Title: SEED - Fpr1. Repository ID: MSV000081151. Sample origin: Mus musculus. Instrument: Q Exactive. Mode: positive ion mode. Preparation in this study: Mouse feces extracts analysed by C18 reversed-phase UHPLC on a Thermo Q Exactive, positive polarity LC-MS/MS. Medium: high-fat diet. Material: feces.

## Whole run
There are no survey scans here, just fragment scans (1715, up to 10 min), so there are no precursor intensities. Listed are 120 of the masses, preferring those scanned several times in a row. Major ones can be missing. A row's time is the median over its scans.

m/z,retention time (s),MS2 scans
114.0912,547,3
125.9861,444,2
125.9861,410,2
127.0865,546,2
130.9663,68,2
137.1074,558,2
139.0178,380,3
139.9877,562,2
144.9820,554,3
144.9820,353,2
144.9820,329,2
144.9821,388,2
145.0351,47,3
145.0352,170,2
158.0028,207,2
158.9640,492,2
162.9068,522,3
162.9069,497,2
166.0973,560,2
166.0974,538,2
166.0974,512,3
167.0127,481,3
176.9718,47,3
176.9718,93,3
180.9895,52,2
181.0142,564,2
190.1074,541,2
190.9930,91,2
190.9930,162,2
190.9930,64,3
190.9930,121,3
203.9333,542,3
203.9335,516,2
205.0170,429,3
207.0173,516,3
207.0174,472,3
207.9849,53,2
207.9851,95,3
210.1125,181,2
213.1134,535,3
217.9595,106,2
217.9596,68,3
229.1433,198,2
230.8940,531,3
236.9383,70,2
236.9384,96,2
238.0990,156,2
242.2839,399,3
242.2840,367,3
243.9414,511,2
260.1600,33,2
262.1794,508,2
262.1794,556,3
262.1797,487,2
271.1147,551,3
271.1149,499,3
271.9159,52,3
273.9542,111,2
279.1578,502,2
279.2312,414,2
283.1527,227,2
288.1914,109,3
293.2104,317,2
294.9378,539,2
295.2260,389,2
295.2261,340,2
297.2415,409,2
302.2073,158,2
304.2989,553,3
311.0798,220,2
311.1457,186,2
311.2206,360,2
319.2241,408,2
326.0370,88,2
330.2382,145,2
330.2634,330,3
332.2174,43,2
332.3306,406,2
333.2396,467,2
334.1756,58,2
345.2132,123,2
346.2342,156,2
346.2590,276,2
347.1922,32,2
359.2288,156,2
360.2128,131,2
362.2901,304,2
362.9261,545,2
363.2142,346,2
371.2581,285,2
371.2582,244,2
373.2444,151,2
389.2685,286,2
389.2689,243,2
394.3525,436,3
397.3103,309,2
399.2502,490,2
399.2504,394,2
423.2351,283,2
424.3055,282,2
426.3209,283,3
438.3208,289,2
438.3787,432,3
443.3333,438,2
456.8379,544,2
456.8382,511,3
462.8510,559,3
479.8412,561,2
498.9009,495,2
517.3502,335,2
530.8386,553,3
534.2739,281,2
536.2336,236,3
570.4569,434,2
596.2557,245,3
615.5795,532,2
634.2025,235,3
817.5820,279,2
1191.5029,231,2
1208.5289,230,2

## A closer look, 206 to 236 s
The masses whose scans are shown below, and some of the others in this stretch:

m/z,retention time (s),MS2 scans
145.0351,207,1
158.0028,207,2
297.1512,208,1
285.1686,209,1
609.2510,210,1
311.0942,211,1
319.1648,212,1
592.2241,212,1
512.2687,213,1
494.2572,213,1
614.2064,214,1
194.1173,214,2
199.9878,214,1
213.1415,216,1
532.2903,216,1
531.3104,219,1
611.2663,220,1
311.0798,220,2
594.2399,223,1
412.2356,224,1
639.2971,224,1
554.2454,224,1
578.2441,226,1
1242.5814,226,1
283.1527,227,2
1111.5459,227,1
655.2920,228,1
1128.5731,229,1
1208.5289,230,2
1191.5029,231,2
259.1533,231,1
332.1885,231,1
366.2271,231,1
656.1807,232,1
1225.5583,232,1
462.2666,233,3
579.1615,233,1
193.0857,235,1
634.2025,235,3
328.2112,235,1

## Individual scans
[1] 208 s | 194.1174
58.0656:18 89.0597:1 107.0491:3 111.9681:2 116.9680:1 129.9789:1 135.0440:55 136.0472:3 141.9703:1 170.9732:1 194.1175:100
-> Assigned ions: 135.0440 C8H7O2+, 107.0491 C7H7O+, 58.0656 C3H8N+. Tentatively (4-carboxyphenyl)methyl-trimethylazanium, C[N+](C)(C)Cc1ccc(C(=O)O)cc1 (C11H16NO2, [M]+). Confidence 0.58.
Candidates for C11H16NO2 [M]+, with the chance of each: (4-carboxyphenyl)methyl-trimethylazanium, C[N+](C)(C)Cc1ccc(C(=O)O)cc1, p=58%; (3-carboxyphenyl)methyl-trimethylazanium, C[N+](C)(C)Cc1cccc(C(=O)O)c1, p=6%; none of these, p=36%

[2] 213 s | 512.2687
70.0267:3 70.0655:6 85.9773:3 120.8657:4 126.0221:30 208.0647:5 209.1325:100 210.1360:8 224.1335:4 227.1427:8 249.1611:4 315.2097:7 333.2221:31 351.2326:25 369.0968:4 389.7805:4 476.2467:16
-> Assigned product ions: 476.2467 C26H38NO5S+, 351.2326 C24H31O2+, 333.2221 C24H29O+, 227.1427 C16H19O+, 209.1325 C16H17+, 126.0221 C2H8NO3S+. C26H42NO7S+; most likely C26H41NO7S as [M+H]+. No structure assigned. Confidence 0.70.
Candidates for C26H41NO7S [M+H]+, with the chance of each: CC(CCC(=O)NCCS(=O)(=O)O)C1CCC2C3C(O)CC4=CC(=O)CCC4(C)C3CC(O)C12C (in silico), p=11%; none of these, p=89%

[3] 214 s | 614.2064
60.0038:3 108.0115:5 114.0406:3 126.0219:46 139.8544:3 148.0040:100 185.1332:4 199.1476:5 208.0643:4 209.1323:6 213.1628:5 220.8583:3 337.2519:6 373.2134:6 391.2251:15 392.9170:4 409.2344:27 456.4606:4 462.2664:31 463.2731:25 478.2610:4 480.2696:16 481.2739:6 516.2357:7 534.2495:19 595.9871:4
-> Best ion formula, uncertain: C26H41NNaO10S2+. Another ion of the same compound would help confirm this. Confidence 0.88.

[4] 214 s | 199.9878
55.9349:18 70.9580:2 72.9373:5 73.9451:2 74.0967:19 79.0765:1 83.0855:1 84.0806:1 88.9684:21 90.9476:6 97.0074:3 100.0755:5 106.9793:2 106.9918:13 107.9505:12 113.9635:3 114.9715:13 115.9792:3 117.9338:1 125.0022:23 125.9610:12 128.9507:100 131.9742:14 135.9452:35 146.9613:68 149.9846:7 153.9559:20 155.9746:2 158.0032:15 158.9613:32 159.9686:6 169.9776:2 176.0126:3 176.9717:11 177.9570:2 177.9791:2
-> Likely inorganic or metal-containing ion. Confidence 0.80.

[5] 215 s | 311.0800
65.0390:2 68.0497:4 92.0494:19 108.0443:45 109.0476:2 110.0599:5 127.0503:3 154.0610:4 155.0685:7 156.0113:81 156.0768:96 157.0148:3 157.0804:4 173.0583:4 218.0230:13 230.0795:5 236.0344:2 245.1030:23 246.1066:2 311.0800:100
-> Peaks explained: 245.1030 C12H13N4O2+, 218.0230 C6H8N3O4S+, 156.0768 C6H10N3O2+, 156.0113 C6H6NO2S+, 108.0443 C6H6NO+, 92.0494 C6H6N+. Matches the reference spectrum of Sulfadimethoxine. Formula C12H14N4O4S, ion [M+H]+, structure COc1cc(NS(=O)(=O)c2ccc(N)cc2)nc(OC)n1. The spectrum does not separate it from Sulfadoxine (COc1ncnc(NS(=O)(=O)c2ccc(N)cc2)c1OC).

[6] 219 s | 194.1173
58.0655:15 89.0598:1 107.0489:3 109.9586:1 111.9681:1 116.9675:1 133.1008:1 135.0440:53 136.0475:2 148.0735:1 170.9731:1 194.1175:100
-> Fragment formulas: 135.0440 C8H7O2+, 107.0489 C7H7O+, 58.0655 C3H8N+. Tentatively (4-carboxyphenyl)methyl-trimethylazanium, C[N+](C)(C)Cc1ccc(C(=O)O)cc1 (C11H16NO2, [M]+). Confidence 0.58.
Candidates for C11H16NO2 [M]+, with the chance of each: (4-carboxyphenyl)methyl-trimethylazanium, C[N+](C)(C)Cc1ccc(C(=O)O)cc1, p=58%; (3-carboxyphenyl)methyl-trimethylazanium, C[N+](C)(C)Cc1cccc(C(=O)O)c1, p=6%; none of these, p=36%

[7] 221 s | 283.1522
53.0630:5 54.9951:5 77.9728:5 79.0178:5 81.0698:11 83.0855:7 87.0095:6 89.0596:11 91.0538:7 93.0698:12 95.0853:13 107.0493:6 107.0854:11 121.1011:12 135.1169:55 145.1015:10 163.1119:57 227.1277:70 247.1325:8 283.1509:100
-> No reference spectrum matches. No confident formula. Neutral losses: 2 H2O to 247.1325. Small ions: 163.1119 C11H15O+, 135.1169 C10H15+, 121.1011 C9H13+, 95.0853 C7H11+, 93.0698 C7H9+.

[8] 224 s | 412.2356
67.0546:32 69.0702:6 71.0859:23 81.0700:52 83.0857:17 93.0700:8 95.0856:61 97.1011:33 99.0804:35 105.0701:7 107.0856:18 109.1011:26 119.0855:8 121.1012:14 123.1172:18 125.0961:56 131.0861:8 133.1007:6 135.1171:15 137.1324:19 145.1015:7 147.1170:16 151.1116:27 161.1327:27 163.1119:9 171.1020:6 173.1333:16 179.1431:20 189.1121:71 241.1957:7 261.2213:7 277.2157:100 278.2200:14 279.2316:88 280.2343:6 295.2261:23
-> Fragments: 189.1121 C9H17O4+, 125.0961 C8H13O+, 95.0856 C7H11+. Best ion formula, uncertain: C18H38NO7S+. Confidence 0.72.

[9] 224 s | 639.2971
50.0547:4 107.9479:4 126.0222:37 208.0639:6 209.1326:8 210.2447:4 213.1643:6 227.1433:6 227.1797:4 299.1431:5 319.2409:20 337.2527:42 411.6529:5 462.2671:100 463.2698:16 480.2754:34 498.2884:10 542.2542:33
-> Assigned ions: 498.2884 C26H44NO6S+, 462.2671 C26H40NO4S+, 208.0639 C7H14NO4S+, 126.0222 C2H8NO3S+. C28H51N2O10S2+; most likely C28H47NO10S2 as [M+NH4]+. No structure assigned. Confidence 0.77.

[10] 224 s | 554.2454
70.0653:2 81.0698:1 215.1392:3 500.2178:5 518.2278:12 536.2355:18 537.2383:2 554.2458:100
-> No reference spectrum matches. No confident formula. Neutral losses: H2O to 536.2355. Small ions: 81.0698 C6H9+, 70.0653 C4H8N+.

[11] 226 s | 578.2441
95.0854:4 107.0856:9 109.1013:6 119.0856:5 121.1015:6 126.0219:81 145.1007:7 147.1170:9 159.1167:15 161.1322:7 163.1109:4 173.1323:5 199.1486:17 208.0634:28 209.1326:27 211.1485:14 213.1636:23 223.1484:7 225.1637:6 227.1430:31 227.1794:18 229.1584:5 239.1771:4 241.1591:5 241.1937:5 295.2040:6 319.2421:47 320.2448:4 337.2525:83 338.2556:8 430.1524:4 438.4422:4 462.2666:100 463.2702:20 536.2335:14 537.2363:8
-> Assigned product ions: 337.2525 C24H33O+, 319.2421 C24H31+, 227.1430 C16H19O+, 209.1326 C16H17+, 208.0634 C7H14NO4S+, 126.0219 C2H8NO3S+. Tentatively 3-Sulfocholyltaurine, CC(CCC(=O)NCCS(=O)(=O)O)C1CCC2C3C(O)CC4CC(OS(=O)(=O)O)CCC4(C)C3CC(O)C12C or a related isomer (C26H45NO10S2, [M+H-H2O]+). Confidence 0.52.
Candidates, with the chance of each: 3-Sulfocholyltaurine, CC(CCC(=O)NCCS(=O)(=O)O)C1CCC2C3C(O)CC4CC(OS(=O)(=O)O)CCC4(C)C3CC(O)C12C as [M+H-H2O]+, p=20%; CC(CCC(=O)NCCS(=O)(=O)O)C1CCC2C3C(OS(=O)(=O)O)CC4CC(O)CCC4(C)C3CC(O)C12C as [M+H-H2O]+, p=7%; CC(CCC(=O)NCCS(=O)(=O)O)C1CCC2C3C(O)C=C4CC(OS(=O)(=O)O)CCC4(C)C3CCC12C as [M+H]+, p=6%; none of these, p=67%

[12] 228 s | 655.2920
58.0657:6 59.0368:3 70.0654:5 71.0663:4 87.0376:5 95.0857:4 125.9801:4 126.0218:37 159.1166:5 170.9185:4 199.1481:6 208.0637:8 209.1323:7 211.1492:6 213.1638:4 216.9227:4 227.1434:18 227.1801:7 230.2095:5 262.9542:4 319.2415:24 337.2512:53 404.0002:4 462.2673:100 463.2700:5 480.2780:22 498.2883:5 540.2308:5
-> Fragments: 462.2673 C26H40NO4S+, 126.0218 C2H8NO3S+. C28H51N2O11S2+; most likely C28H47NO11S2 as [M+NH4]+. No structure assigned. Confidence 0.72.

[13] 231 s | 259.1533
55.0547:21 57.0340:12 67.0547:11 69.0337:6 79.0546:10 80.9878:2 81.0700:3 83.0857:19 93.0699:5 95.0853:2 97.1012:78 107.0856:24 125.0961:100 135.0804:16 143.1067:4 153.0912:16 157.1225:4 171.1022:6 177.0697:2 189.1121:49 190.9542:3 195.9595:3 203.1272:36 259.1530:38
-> Fragment formulas: 203.1272 C10H19O4+, 189.1121 C9H17O4+, 125.0961 C8H13O+, 107.0856 C8H11+, 97.1012 C7H13+, 55.0547 C4H7+. C13H23O5+; most likely C13H22O5 as [M+H]+. No structure assigned. Confidence 0.87.
Candidates for C13H22O5 [M+H]+, with the chance of each: COC(=O)CCCCCCCC(=O)OCC1CO1 (in silico), p=5%; 9-[(3-methyloxiran-2-yl)methoxy]-9-oxononanoic acid, CC1OC1COC(=O)CCCCCCCC(=O)O, p=4%; 10-(oxiran-2-ylmethoxy)-10-oxodecanoic acid, O=C(O)CCCCCCCCC(=O)OCC1CO1, p=3%; none of these, p=88%

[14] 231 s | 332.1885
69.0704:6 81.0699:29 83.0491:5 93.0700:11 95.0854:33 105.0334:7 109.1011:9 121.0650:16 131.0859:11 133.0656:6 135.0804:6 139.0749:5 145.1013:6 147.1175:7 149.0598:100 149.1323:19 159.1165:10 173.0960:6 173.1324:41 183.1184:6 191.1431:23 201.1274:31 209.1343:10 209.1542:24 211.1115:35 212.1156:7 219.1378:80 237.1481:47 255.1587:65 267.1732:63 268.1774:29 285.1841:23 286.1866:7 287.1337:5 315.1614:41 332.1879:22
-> Best ion formula, uncertain: C16H30NO4S+. This scan alone may not settle the call. Confidence 0.88.

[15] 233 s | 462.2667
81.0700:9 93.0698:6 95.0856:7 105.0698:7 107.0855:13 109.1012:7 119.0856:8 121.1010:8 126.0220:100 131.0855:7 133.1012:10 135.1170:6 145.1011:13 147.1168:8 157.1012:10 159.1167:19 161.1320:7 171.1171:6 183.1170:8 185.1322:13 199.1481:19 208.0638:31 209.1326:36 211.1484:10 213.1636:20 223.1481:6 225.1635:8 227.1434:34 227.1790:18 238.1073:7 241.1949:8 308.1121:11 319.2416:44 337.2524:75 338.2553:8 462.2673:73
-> Peaks explained: 337.2524 C24H33O+, 319.2416 C24H31+, 227.1434 C16H19O+, 209.1326 C16H17+, 208.0638 C7H14NO4S+, 126.0220 C2H8NO3S+. Best ion formula, uncertain: C26H40NO4S+. Possibly formed in the source. Confidence 0.64.

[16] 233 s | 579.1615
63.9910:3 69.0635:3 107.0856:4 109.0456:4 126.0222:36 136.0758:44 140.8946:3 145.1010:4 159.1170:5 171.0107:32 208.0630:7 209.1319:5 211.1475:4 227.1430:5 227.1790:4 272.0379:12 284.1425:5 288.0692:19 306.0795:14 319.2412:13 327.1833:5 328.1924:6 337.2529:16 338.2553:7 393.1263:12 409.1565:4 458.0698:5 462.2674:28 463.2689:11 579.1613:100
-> Assigned product ions: 136.0758 C8H10NO+, 126.0222 C2H8NO3S+. Best ion formula, uncertain: C30H31N2O6S2+. Confidence 0.80.

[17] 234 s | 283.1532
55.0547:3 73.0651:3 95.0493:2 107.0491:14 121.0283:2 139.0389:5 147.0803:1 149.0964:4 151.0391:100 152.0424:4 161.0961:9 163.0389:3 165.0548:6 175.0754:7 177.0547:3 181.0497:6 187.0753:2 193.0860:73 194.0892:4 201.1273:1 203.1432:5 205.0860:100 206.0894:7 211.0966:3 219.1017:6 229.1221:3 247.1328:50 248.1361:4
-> Peaks explained: 205.0860 C12H13O3+, 151.0391 C8H7O3+. C15H23O5+; most likely C15H22O5 as [M+H]+. No structure assigned. Confidence 0.88.

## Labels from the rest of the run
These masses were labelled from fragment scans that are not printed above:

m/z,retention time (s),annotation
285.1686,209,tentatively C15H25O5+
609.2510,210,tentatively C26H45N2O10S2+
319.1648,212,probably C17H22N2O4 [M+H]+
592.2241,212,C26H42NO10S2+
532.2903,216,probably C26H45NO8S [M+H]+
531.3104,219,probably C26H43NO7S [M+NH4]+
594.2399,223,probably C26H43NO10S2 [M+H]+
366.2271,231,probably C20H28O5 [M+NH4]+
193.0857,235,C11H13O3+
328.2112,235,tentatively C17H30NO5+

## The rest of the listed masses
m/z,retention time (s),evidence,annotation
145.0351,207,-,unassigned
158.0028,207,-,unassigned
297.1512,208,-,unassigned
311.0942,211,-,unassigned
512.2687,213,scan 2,probably C26H41NO7S [M+H]+
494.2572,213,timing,probably [M+H-H2O]+ of the molecule that gives 512.2687 (C26H41NO7S)
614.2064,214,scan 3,tentatively C26H41NNaO10S2+
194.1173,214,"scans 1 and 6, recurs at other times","tentatively (4-carboxyphenyl)methyl-trimethylazanium, C11H16NO2 [M]+, usually a lab contaminant (perhaps background, or a peak's tail)"
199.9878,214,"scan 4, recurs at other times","probably an inorganic or metal-containing ion (perhaps background, or a peak's tail)"
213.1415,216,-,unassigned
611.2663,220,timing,probably [M+NH4]+ of the molecule that gives 594.2399 (C26H43NO10S2)
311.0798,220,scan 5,"putatively Sulfadimethoxine or an isomer, C12H14N4O4S [M+H]+, often an added standard"
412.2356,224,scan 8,tentatively C18H38NO7S+
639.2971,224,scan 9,probably C28H47NO10S2 [M+NH4]+
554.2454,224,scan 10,unassigned
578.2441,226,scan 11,"tentatively 3-Sulfocholyltaurine or an isomer, C26H45NO10S2 [M+H-H2O]+"
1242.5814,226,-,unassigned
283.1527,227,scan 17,probably C15H22O5 [M+H]+
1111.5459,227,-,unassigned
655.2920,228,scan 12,probably C28H47NO11S2 [M+NH4]+
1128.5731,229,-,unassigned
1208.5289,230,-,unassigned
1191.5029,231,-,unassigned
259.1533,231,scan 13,probably C13H22O5 [M+H]+
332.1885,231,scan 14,tentatively C16H30NO4S+
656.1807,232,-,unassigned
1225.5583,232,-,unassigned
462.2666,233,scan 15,tentatively C26H40NO4S+
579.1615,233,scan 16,tentatively C30H31N2O6S2+
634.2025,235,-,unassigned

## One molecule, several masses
- At 213 s, 2 masses probably come from one molecule, C26H41NO7S: 512.2687 [M+H]+ and 494.2572 [M+H-H2O]+.
- At 223 s, 2 masses probably come from one molecule, C26H43NO10S2: 594.2399 [M+H]+ and 611.2663 [M+NH4]+.